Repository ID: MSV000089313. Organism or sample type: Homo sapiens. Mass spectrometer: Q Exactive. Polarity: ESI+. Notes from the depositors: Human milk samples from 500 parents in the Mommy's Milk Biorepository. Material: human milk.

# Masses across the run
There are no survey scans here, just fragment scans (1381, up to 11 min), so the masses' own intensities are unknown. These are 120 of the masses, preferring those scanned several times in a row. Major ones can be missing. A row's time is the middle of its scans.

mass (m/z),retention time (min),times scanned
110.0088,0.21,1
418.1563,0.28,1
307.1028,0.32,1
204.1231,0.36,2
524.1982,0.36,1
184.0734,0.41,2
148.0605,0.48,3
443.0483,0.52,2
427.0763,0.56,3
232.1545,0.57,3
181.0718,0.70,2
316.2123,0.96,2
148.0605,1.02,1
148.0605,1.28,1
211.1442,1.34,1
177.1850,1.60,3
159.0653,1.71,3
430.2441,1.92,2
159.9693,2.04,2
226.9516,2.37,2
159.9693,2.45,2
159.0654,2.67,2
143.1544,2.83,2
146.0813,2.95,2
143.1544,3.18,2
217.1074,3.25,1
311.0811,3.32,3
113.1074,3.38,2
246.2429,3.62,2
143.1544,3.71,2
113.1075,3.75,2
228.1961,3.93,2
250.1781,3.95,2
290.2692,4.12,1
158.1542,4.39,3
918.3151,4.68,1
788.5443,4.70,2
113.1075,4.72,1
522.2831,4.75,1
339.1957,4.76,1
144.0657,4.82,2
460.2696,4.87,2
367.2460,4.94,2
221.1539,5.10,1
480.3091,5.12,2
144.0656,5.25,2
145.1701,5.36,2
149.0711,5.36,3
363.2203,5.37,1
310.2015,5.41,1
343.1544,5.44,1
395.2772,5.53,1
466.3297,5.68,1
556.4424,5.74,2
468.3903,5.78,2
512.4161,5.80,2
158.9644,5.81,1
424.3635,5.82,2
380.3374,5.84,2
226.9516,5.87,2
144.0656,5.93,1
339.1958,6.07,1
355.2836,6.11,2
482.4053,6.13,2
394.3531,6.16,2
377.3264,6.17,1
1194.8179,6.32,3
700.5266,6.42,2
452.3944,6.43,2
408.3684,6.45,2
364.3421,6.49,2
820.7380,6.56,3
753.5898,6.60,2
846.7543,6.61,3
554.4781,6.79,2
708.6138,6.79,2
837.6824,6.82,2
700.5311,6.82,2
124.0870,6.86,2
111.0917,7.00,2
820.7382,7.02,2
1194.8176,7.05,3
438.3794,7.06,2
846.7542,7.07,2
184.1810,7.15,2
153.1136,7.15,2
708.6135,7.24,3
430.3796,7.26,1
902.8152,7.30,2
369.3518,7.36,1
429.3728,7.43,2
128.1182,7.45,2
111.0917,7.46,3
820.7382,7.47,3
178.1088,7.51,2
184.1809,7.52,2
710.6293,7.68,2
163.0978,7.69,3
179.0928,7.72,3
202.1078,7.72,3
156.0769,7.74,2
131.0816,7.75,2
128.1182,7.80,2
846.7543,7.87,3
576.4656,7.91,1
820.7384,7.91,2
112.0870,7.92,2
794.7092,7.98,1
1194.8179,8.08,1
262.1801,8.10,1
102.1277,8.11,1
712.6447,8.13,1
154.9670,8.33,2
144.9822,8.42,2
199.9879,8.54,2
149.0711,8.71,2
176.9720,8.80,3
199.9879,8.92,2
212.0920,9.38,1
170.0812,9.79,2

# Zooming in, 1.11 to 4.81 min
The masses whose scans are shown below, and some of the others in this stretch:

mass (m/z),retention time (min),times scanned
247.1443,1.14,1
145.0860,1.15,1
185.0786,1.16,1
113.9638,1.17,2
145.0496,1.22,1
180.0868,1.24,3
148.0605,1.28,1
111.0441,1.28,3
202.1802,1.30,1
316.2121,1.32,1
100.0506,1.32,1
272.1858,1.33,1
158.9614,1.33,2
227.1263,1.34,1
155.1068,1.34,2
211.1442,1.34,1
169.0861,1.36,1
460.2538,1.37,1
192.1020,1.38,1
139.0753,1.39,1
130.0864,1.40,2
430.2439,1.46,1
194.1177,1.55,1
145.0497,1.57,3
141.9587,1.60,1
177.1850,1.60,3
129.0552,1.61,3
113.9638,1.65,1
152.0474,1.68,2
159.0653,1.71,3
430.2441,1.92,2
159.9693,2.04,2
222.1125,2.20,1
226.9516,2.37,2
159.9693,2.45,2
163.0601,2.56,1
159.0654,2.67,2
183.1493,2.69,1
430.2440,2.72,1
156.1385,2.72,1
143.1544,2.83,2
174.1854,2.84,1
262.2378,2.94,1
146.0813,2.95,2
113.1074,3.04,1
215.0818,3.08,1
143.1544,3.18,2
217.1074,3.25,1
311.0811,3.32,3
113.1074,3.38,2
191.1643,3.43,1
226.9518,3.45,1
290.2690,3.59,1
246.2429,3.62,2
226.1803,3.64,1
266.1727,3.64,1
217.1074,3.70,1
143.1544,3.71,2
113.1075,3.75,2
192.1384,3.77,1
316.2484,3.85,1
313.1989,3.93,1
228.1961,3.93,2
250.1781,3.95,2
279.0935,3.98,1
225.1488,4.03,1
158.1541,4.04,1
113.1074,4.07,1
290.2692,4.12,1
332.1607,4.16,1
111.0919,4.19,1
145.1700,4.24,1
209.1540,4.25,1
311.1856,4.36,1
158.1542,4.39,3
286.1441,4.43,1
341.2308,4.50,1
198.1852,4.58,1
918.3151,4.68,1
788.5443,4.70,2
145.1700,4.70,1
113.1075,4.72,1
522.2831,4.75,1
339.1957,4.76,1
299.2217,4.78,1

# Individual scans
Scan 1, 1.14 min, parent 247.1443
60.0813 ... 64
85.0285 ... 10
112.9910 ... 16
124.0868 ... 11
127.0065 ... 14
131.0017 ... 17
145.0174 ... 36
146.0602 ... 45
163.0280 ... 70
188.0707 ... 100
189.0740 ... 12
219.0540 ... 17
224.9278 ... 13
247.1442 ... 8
Tentatively Hypaphorine, C[N+](C)(C)C(Cc1c[nH]c2ccccc12)C(=O)O (C14H19N2O2, [M]+). Confidence 0.70.
Structure candidates, most likely first:
- Hypaphorine, C[N+](C)(C)C(Cc1c[nH]c2ccccc12)C(=O)O as [M]+ 70%
- 3-(1H-indol-3-yl)-2-(propylamino)propanoic acid, CCCNC(Cc1c[nH]c2ccccc12)C(=O)O as [M+H]+ 3%
- other 27%
Fragment ions:
- 60.0813: C3H10N+
- 85.0285: C4H5O2+
- 146.0602: C9H8NO+
- 188.0707: C11H10NO2+ (C3H9N lost)
- 247.1442: C14H19N2O2+ precursor

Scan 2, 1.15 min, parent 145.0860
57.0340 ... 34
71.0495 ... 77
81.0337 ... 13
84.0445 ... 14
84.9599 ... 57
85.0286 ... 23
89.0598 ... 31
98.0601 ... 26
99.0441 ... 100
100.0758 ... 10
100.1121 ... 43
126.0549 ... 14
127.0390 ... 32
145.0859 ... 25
Likely formula C7H12O3 ([M+H]+, ion C7H13O3+). Confidence 0.76.
Fragment ions:
- 57.0340: C3H5O+ (C4H8O2 lost)
- 71.0495: C4H7O+ (C3H6O2 lost)
- 81.0337: C5H5O+
- 85.0286: C4H5O2+ (C3H8O lost)
- 89.0598: C4H9O2+ (C3H4O lost)
- 99.0441: C5H7O2+ (C2H6O lost)
- 145.0859: C7H13O3+ precursor

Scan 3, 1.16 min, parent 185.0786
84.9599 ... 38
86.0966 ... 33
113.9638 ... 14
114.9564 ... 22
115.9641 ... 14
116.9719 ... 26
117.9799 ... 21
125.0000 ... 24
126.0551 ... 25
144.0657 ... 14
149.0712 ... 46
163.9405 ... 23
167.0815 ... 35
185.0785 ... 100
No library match. No formula scored well. Small ions: 144.0657 C6H10NO3+, 126.0551 C6H8NO2+.

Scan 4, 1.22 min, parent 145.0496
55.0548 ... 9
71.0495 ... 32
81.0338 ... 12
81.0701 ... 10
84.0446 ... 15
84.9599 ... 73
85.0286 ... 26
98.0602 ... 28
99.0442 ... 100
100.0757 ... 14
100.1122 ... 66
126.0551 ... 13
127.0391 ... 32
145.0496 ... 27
Ion formula C6H9O4+; adduct and structure open.

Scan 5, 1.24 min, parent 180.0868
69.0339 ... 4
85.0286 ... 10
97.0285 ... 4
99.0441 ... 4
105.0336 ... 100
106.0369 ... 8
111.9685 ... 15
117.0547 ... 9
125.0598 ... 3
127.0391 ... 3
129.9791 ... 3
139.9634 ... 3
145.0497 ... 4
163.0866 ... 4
Likely formula C6H10O5 ([M+NH4]+, ion C6H14NO5+). Some main peaks are unassigned, so the spectrum may be mixed.

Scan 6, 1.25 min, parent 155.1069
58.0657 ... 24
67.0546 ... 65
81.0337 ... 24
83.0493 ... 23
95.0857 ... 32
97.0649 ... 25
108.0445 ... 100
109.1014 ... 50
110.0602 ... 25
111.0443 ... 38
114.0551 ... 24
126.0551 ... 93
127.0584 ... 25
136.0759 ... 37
Likely formula C9H14O2 ([M+H]+, ion C9H15O2+). Some main peaks are unassigned, so the spectrum may be mixed.

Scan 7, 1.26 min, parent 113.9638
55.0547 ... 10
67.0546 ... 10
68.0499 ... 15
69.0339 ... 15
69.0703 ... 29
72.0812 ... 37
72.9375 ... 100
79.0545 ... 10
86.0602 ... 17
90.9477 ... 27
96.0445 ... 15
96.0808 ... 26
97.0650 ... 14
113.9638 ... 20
Probably not a sample metabolite as such: iron adduct ion, FeC2H4NO+. A better scan would help confirm this. Confidence 0.95.

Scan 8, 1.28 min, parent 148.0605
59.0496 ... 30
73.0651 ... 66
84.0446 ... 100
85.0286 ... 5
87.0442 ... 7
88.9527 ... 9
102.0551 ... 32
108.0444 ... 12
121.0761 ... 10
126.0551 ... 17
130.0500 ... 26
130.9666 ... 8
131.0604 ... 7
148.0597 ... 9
[M+H]+ of C5H9NO4, probably glutamic acid, NC(CCC(=O)O)C(=O)O. Confidence 0.88. Likely class: Carboxylic acids and derivatives.
Structure candidates for C5H9NO4 [M+H]+, most likely first:
- glutamic acid, NC(CCC(=O)O)C(=O)O 88%
- other 12%
Fragment ions:
- 59.0496: C3H7O+ (C2H3NO3 lost)
- 73.0651: C4H9O+ (CHNO3 lost)
- 84.0446: C4H6NO+ (CH2O2 + H2O lost)
- 85.0286: C4H5O2+ (CH5NO2 lost)
- 87.0442: C4H7O2+ (CH3NO2 lost)
- 102.0551: C4H8NO2+ (CH2O2 lost)
- 130.0500: C5H8NO3+ (H2O lost)
- 148.0597: C5H10NO4+ precursor

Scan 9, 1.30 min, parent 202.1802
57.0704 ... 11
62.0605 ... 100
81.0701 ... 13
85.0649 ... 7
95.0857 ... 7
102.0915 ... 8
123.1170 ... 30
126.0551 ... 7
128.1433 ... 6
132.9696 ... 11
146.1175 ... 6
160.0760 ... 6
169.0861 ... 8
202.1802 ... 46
Likely formula C11H23NO2 ([M+H]+, ion C11H24NO2+). Confidence 0.86.
Structure candidates for C11H23NO2 [M+H]+, most likely first:
- 4-Hydroxy-1-(2-hydroxyethyl)-2,2,6,6-tetramethylpiperidine, CC1(C)CC(O)CC(C)(C)N1CCO 22%
- N-(2-hydroxyethyl)nonanamide, CCCCCCCCC(=O)NCCO 7%
- other 71%
Fragment ions:
- 57.0704: C4H9+
- 62.0605: C2H8NO+
- 81.0701: C6H9+
- 85.0649: C5H9O+
- 95.0857: C7H11+
- 102.0915: C5H12NO+
- 123.1170: C9H15+
- 128.1433: C8H18N+ (C3H6O2 lost)
- 146.1175: C7H16NO2+ (C4H8 lost)
- 202.1802: C11H24NO2+ precursor

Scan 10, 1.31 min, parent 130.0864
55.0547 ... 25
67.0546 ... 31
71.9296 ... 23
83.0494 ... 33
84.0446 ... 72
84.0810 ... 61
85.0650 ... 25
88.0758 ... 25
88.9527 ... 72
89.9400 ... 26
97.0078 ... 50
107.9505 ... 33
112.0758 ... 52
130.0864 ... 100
Ion formula C6H12NO2+; adduct and structure open. Confidence 1.00.
Structure candidates for C6H11NO2 [M+H]+, most likely first:
- Nipecotic acid, O=C(O)C1CCCNC1 14%
- Isonipecotic acid, O=C(O)C1CCNCC1 4%
- 3-ethyl-3-hydroxypyrrolidin-2-one, CCC1(O)CCNC1=O 3%
- other 79%
Fragment ions:
- 55.0547: C4H7+ (C2H5NO2 lost)
- 67.0546: C5H7+ (CH5NO2 lost)
- 83.0494: C5H7O+ (CH5NO lost)
- 84.0446: C4H6NO+ (C2H6O lost)
- 84.0810: C5H10N+ (CH2O2 lost)
- 85.0650: C5H9O+ (CH3NO lost)
- 88.0758: C4H10NO+ (C2H2O lost)
- 112.0758: C6H10NO+ (H2O lost)
- 130.0864: C6H12NO2+ precursor

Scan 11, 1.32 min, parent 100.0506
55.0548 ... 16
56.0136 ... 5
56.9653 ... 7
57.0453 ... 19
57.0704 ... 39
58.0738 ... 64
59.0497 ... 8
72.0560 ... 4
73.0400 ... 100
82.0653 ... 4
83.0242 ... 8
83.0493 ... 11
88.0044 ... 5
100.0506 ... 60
Likely formula C3H5N3O ([M+H]+, ion C3H6N3O+).

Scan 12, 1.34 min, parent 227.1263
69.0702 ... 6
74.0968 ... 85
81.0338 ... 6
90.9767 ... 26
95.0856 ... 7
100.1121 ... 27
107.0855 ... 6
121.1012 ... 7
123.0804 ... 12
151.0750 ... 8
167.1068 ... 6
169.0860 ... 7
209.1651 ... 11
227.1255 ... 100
Best ion formula, uncertain: C10H20NaO4+. The call may need more than this one scan. Some main peaks are unassigned, so the spectrum may be mixed.

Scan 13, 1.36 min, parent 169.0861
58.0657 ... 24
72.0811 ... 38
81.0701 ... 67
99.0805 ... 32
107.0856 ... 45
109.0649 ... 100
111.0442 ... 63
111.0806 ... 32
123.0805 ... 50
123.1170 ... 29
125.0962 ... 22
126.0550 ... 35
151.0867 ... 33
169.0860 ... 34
Likely formula C9H12O3 ([M+H]+, ion C9H13O3+). Confidence 0.77.
Fragment ions:
- 81.0701: C6H9+ (C3H4O3 lost)
- 99.0805: C6H11O+ (C3H2O2 lost)
- 107.0856: C8H11+ (CH2O3 lost)
- 109.0649: C7H9O+ (C2H4O2 lost)
- 111.0442: C6H7O2+ (C3H6O lost)
- 111.0806: C7H11O+ (C2H2O2 lost)
- 123.0805: C8H11O+ (CH2O2 lost)
- 125.0962: C8H13O+ (CO2 lost)
- 169.0860: C9H13O3+ precursor

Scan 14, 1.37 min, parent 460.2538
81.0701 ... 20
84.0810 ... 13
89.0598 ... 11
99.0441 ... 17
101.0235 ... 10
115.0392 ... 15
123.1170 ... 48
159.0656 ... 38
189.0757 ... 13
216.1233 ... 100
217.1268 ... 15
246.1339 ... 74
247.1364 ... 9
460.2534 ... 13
Likely formula C22H37NO9 ([M+H]+, ion C22H38NO9+). Confidence 0.83.
Structure candidates for C22H37NO9 [M+H]+, most likely first:
- COC(=O)CCC(=O)OC1CC(C)(C)N(CCOC(=O)CCC(=O)OCCO)C(C)(C)C1 (in silico) 20%
- other 80%
Fragment ions:
- 81.0701: C6H9+
- 84.0810: C5H10N+
- 89.0598: C4H9O2+
- 99.0441: C5H7O2+
- 101.0235: C4H5O3+
- 115.0392: C5H7O3+
- 123.1170: C9H15+
- 159.0656: C7H11O4+
- 189.0757: C8H13O5+
- 216.1233: C10H18NO4+
- 246.1339: C11H20NO5+
- 460.2534: C22H38NO9+ precursor

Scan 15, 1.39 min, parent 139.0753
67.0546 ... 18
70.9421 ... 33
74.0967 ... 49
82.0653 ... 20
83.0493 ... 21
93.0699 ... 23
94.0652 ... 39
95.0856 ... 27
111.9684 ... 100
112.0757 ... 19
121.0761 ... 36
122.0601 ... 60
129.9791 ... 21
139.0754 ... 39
Likely formula C8H10O2 ([M+H]+, ion C8H11O2+). Some main peaks are unassigned, so the spectrum may be mixed.

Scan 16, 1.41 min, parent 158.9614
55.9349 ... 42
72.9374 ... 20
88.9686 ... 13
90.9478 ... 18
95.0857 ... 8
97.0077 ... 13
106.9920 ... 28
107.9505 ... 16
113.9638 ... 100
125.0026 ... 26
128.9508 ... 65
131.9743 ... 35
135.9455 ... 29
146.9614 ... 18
Reads as salt cluster ion. Confidence 0.80.

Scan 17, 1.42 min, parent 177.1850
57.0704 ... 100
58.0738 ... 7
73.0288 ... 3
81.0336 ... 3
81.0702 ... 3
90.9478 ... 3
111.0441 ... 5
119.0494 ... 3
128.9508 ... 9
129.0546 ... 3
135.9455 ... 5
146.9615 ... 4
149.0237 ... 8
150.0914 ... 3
Best ion formula, uncertain: C10H25O2+. Confidence 0.71.
Fragment ions:
- 57.0704: C4H9+

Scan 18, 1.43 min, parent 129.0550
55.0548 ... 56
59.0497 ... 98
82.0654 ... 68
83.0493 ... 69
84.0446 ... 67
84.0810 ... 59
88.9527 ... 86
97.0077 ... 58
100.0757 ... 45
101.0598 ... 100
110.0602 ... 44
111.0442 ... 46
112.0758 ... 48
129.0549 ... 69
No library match. No formula scored well. Neutral losses: H2O to 111.0442, CO to 101.0598, CH2O2 to 83.0493, C2H2O3 to 55.0548. Small ions: 111.0442 C6H7O2+, 101.0598 C5H9O2+, 84.0446 C4H6NO+, 83.0493 C5H7O+, 59.0497 C3H7O+. Commonly read as 84.0446 (glutamate or glutamine fragment), though other structures fit.

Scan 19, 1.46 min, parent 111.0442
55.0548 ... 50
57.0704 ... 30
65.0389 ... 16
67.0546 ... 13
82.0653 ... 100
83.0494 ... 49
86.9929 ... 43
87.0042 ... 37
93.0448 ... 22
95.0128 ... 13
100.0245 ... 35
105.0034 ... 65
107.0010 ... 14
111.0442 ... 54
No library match. No formula scored well. Neutral losses: CO to 83.0494, CO2 to 67.0546, CH2O2 to 65.0389. Small ions: 95.0128 C5H3O2+, 83.0494 C5H7O+, 67.0546 C5H7+, 65.0389 C5H5+.

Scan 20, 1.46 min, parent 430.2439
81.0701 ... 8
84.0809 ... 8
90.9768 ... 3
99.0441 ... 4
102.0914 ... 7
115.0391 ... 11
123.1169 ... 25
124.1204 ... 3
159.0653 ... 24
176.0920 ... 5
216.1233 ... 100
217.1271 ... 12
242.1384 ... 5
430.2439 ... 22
[M+H]+ of C21H35NO8, probably COC(=O)CCC(=O)OCCN1C(C)(C)CC(OC(=O)CCC(=O)OC)CC1(C)C. Confidence 0.78. Likely class: Carboxylic acids and derivatives.
Structure candidates for C21H35NO8 [M+H]+, most likely first:
- COC(=O)CCC(=O)OCCN1C(C)(C)CC(OC(=O)CCC(=O)OC)CC1(C)C 78%
- other 22%
Fragment ions:
- 81.0701: C6H9+
- 84.0809: C5H10N+ tetrahydropyridinium (piperidine type)
- 102.0914: C5H12NO+
- 115.0391: C5H7O3+
- 123.1169: C9H15+
- 159.0653: C7H11O4+
- 176.0920: C7H14NO4+
- 216.1233: C10H18NO4+
- 242.1384: C12H20NO4+
- 430.2439: C21H36NO8+ precursor

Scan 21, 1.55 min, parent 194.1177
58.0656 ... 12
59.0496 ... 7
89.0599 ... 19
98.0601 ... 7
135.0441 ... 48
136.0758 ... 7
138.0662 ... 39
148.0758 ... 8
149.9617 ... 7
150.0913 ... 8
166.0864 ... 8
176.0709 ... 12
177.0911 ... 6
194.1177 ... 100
Likely formula C11H15NO2 ([M+H]+, ion C11H16NO2+). Confidence 0.85.
Structure candidates for C11H15NO2 [M+H]+, most likely first:
- CC(N)CCc1ccc2cc1OCO2 5%
- 1,3-Benzodioxolylbutanamine, CCC(N)Cc1ccc2c(c1)OCO2 5%
- other 90%
Fragment ions:
- 58.0656: C3H8N+
- 59.0496: C3H7O+
- 98.0601: C5H8NO+ (C6H8O lost)
- 135.0441: C8H7O2+ (C3H9N lost)
- 136.0758: C8H10NO+ (C3H6O lost)
- 148.0758: C9H10NO+ (C2H6O lost)
- 150.0913: C9H12NO+ (C2H4O lost)
- 166.0864: C9H12NO2+ (C2H4 lost)
- 177.0911: C11H13O2+ (NH3 lost)
- 194.1177: C11H16NO2+ precursor

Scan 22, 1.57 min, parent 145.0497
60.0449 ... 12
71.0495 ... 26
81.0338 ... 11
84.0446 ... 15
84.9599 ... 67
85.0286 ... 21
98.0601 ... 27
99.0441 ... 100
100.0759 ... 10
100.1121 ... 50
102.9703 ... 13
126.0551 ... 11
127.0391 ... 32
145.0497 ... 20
Ion formula C6H9O4+; adduct and structure open.

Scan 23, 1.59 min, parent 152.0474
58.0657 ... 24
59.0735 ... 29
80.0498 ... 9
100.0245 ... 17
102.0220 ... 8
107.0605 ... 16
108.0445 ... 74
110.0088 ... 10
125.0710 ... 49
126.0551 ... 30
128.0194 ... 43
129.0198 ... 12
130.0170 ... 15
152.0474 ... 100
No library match. No formula scored well. Small ions: 108.0445 C6H6NO+, 80.0498 C5H6N+, 58.0657 C3H8N+.

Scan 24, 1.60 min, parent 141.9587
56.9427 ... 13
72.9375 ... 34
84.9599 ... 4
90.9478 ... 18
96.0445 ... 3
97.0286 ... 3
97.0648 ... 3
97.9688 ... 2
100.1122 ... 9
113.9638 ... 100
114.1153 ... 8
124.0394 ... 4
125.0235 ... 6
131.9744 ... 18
Reads as inorganic or metal-containing ion. Confidence 0.80.

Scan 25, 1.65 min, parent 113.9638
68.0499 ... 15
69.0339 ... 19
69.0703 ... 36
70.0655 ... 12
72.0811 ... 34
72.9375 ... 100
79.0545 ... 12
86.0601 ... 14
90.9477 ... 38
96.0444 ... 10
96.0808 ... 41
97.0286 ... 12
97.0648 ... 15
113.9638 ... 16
Probably not a sample metabolite as such: iron adduct ion, FeC2H4NO+. Confidence 0.97.

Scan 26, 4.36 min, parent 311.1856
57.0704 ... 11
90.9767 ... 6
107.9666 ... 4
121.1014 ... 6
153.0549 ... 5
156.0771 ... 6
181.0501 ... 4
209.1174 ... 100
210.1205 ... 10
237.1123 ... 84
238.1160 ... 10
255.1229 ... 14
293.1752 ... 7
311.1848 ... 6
Best ion formula, uncertain: C17H27O5+. Confidence 0.83.
Fragment ions:
- 57.0704: C4H9+
- 121.1014: C9H13+
- 153.0549: C8H9O3+
- 181.0501: C9H9O4+
- 209.1174: C12H17O3+
- 237.1123: C13H17O4+ (C4H10O lost)
- 255.1229: C13H19O5+ (C4H8 lost)
- 293.1752: C17H25O4+ (H2O lost)
- 311.1848: C17H27O5+ precursor

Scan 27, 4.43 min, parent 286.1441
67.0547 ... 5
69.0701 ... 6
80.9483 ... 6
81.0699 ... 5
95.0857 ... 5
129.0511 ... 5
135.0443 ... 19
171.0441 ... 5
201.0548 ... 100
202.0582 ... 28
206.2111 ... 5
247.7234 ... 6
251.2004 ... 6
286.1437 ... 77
Ion formula C17H20NO3+; adduct and structure open. Confidence 1.00.
Fragment ions:
- 67.0547: C5H7+
- 69.0701: C5H9+
- 81.0699: C6H9+
- 95.0857: C7H11+
- 135.0443: C8H7O2+
- 171.0441: C11H7O2+
- 201.0548: C12H9O3+ (C5H11N lost)
- 286.1437: C17H20NO3+ precursor

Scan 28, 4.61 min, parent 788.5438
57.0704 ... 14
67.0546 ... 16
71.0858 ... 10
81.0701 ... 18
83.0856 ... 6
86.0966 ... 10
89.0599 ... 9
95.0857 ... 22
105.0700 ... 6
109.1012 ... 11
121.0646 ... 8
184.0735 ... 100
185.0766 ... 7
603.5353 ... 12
Likely formula C42H78NO10P ([M+H]+, ion C42H79NO10P+). Confidence 0.94. Likely class: Glycerophospholipids.
Fragment ions:
- 57.0704: C4H9+
- 67.0546: C5H7+
- 71.0858: C5H11+
- 81.0701: C6H9+
- 83.0856: C6H11+
- 86.0966: C5H12N+
- 95.0857: C7H11+
- 105.0700: C8H9+
- 109.1012: C8H13+
- 121.0646: C8H9O+
- 184.0735: C5H15NO4P+
- 603.5353: C39H71O4+

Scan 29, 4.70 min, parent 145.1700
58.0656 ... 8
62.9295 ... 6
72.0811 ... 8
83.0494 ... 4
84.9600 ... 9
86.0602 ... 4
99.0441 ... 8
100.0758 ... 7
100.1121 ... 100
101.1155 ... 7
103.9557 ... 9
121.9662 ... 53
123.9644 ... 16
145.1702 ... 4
Likely formula C8H20N2 ([M+H]+, ion C8H21N2+). Confidence 0.91. Likely class: Organonitrogen compounds.
Structure candidates for C8H20N2 [M+H]+, most likely first:
- N,N'-diethylbutane-1,4-diamine, CCNCCCCNCC 32%
- other 68%
Fragment ions:
- 58.0656: C3H8N+ (C5H13N lost)
- 72.0811: C4H10N+ (C4H11N lost)
- 100.1121: C6H14N+ (C2H7N lost)
- 145.1702: C8H21N2+ precursor

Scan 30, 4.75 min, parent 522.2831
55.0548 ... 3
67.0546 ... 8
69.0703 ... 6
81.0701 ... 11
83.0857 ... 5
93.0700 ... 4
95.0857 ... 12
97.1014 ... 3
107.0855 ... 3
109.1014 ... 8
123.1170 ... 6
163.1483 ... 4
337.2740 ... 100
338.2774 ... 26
Ion formula C24H45NO9P+; adduct and structure open. Confidence 0.99. Likely class: Glycerophospholipids.
Fragment ions:
- 67.0546: C5H7+
- 69.0703: C5H9+
- 81.0701: C6H9+
- 83.0857: C6H11+
- 93.0700: C7H9+
- 95.0857: C7H11+
- 109.1014: C8H13+
- 123.1170: C9H15+
- 337.2740: C21H37O3+

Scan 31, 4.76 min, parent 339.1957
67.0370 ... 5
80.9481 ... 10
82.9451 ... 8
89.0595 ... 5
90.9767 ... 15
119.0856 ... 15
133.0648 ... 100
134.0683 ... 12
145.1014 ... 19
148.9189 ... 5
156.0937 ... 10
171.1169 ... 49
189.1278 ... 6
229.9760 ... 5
Ion formula C22H27O3+; adduct and structure open. Confidence 1.00. Likely class: Benzene and substituted derivatives.
Fragment ions:
- 119.0856: C9H11+
- 133.0648: C9H9O+
- 145.1014: C11H13+
- 171.1169: C13H15+
- 189.1278: C13H17O+

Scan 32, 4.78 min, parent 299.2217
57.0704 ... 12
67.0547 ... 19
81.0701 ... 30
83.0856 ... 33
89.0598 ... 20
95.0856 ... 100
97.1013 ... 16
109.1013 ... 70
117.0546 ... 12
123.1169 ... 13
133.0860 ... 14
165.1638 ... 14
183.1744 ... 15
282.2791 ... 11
Ion formula C17H31O4+; adduct and structure open. Confidence 0.99.
Fragment ions:
- 57.0704: C4H9+
- 67.0547: C5H7+
- 81.0701: C6H9+
- 83.0856: C6H11+
- 95.0856: C7H11+
- 97.1013: C7H13+
- 109.1013: C8H13+
- 117.0546: C5H9O3+
- 123.1169: C9H15+
- 165.1638: C12H21+
- 183.1744: C12H23O+

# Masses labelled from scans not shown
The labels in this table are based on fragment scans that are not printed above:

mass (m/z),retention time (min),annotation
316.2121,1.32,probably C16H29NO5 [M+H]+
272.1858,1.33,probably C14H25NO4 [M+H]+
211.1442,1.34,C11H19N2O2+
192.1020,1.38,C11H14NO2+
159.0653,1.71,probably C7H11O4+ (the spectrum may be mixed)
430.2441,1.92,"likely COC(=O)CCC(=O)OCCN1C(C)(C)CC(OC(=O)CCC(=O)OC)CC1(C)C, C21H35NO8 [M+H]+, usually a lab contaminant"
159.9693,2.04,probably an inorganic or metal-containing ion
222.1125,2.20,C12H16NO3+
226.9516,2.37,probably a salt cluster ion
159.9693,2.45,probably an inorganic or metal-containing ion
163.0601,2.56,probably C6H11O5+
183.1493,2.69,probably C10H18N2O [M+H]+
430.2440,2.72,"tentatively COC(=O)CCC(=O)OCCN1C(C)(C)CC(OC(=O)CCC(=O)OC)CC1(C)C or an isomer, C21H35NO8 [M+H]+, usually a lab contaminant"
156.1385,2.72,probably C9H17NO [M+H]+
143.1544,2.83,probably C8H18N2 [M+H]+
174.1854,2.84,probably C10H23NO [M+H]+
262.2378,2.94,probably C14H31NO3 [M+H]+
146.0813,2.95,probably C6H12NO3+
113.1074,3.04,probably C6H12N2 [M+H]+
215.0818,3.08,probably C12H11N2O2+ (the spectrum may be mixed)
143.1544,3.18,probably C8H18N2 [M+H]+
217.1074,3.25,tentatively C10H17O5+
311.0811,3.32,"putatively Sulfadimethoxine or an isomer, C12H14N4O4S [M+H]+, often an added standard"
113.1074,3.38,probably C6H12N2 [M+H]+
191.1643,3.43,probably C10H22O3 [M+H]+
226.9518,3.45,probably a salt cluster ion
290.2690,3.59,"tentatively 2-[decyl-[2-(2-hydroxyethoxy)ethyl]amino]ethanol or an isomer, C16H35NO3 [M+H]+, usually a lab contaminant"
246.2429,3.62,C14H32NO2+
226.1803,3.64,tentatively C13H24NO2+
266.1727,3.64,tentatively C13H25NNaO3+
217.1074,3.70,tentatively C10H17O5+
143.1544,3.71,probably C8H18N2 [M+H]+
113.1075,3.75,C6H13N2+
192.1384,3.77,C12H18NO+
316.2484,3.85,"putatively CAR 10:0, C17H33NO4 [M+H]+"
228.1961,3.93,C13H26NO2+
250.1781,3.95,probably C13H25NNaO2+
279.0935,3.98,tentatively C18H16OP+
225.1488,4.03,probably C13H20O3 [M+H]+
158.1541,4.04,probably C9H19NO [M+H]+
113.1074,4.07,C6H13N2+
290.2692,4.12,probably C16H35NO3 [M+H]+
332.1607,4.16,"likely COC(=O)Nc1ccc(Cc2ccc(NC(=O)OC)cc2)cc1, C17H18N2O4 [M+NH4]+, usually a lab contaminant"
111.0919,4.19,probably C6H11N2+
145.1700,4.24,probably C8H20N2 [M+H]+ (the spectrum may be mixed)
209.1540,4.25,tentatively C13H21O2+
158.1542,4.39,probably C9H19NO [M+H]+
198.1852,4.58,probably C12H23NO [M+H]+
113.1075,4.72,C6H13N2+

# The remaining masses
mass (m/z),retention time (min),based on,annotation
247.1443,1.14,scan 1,"tentatively Hypaphorine, C14H19N2O2 [M]+"
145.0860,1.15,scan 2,probably C7H12O3 [M+H]+
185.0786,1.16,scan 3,unlabelled
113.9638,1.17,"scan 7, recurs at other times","probably an iron adduct ion (perhaps background, or a peak's tail)"
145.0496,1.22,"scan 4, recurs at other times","probably C6H9O4+ (perhaps background, or a peak's tail)"
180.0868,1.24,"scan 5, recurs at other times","probably C6H10O5 [M+NH4]+ (the spectrum may be mixed) (perhaps background, or a peak's tail)"
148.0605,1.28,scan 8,"likely glutamic acid, C5H9NO4 [M+H]+"
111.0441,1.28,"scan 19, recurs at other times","unlabelled (perhaps background, or a peak's tail)"
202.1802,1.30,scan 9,probably C11H23NO2 [M+H]+
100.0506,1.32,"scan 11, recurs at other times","probably C3H5N3O [M+H]+ (perhaps background, or a peak's tail)"
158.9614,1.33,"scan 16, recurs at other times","probably a salt cluster ion (perhaps background, or a peak's tail)"
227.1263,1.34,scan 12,tentatively C10H20NaO4+ (the spectrum may be mixed)
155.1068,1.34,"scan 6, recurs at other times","probably C9H14O2 [M+H]+ (the spectrum may be mixed) (perhaps background, or a peak's tail)"
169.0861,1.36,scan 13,probably C9H12O3 [M+H]+
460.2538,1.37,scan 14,probably C22H37NO9 [M+H]+
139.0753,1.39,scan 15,probably C8H10O2 [M+H]+ (the spectrum may be mixed)
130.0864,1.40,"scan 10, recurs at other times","C6H12NO2+ (perhaps background, or a peak's tail)"
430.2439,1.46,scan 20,"likely COC(=O)CCC(=O)OCCN1C(C)(C)CC(OC(=O)CCC(=O)OC)CC1(C)C, C21H35NO8 [M+H]+, usually a lab contaminant"
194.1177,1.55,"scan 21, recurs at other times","probably C11H15NO2 [M+H]+ (perhaps background, or a peak's tail)"
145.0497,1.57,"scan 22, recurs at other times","probably C6H9O4+ (perhaps background, or a peak's tail)"
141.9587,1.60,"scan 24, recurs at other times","probably an inorganic or metal-containing ion (perhaps background, or a peak's tail)"
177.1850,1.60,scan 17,tentatively C10H25O2+
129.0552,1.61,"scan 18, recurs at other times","unlabelled (perhaps background, or a peak's tail)"
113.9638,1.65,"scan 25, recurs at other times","probably an iron adduct ion (perhaps background, or a peak's tail)"
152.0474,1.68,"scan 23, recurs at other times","unlabelled (perhaps background, or a peak's tail)"
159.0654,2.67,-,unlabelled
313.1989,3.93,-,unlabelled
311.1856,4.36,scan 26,tentatively C17H27O5+
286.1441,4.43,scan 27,C17H20NO3+
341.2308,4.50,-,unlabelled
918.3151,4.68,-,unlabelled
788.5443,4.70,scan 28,probably C42H78NO10P [M+H]+
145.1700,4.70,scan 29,probably C8H20N2 [M+H]+
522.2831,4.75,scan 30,C24H45NO9P+
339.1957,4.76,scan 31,C22H27O3+
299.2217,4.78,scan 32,C17H31O4+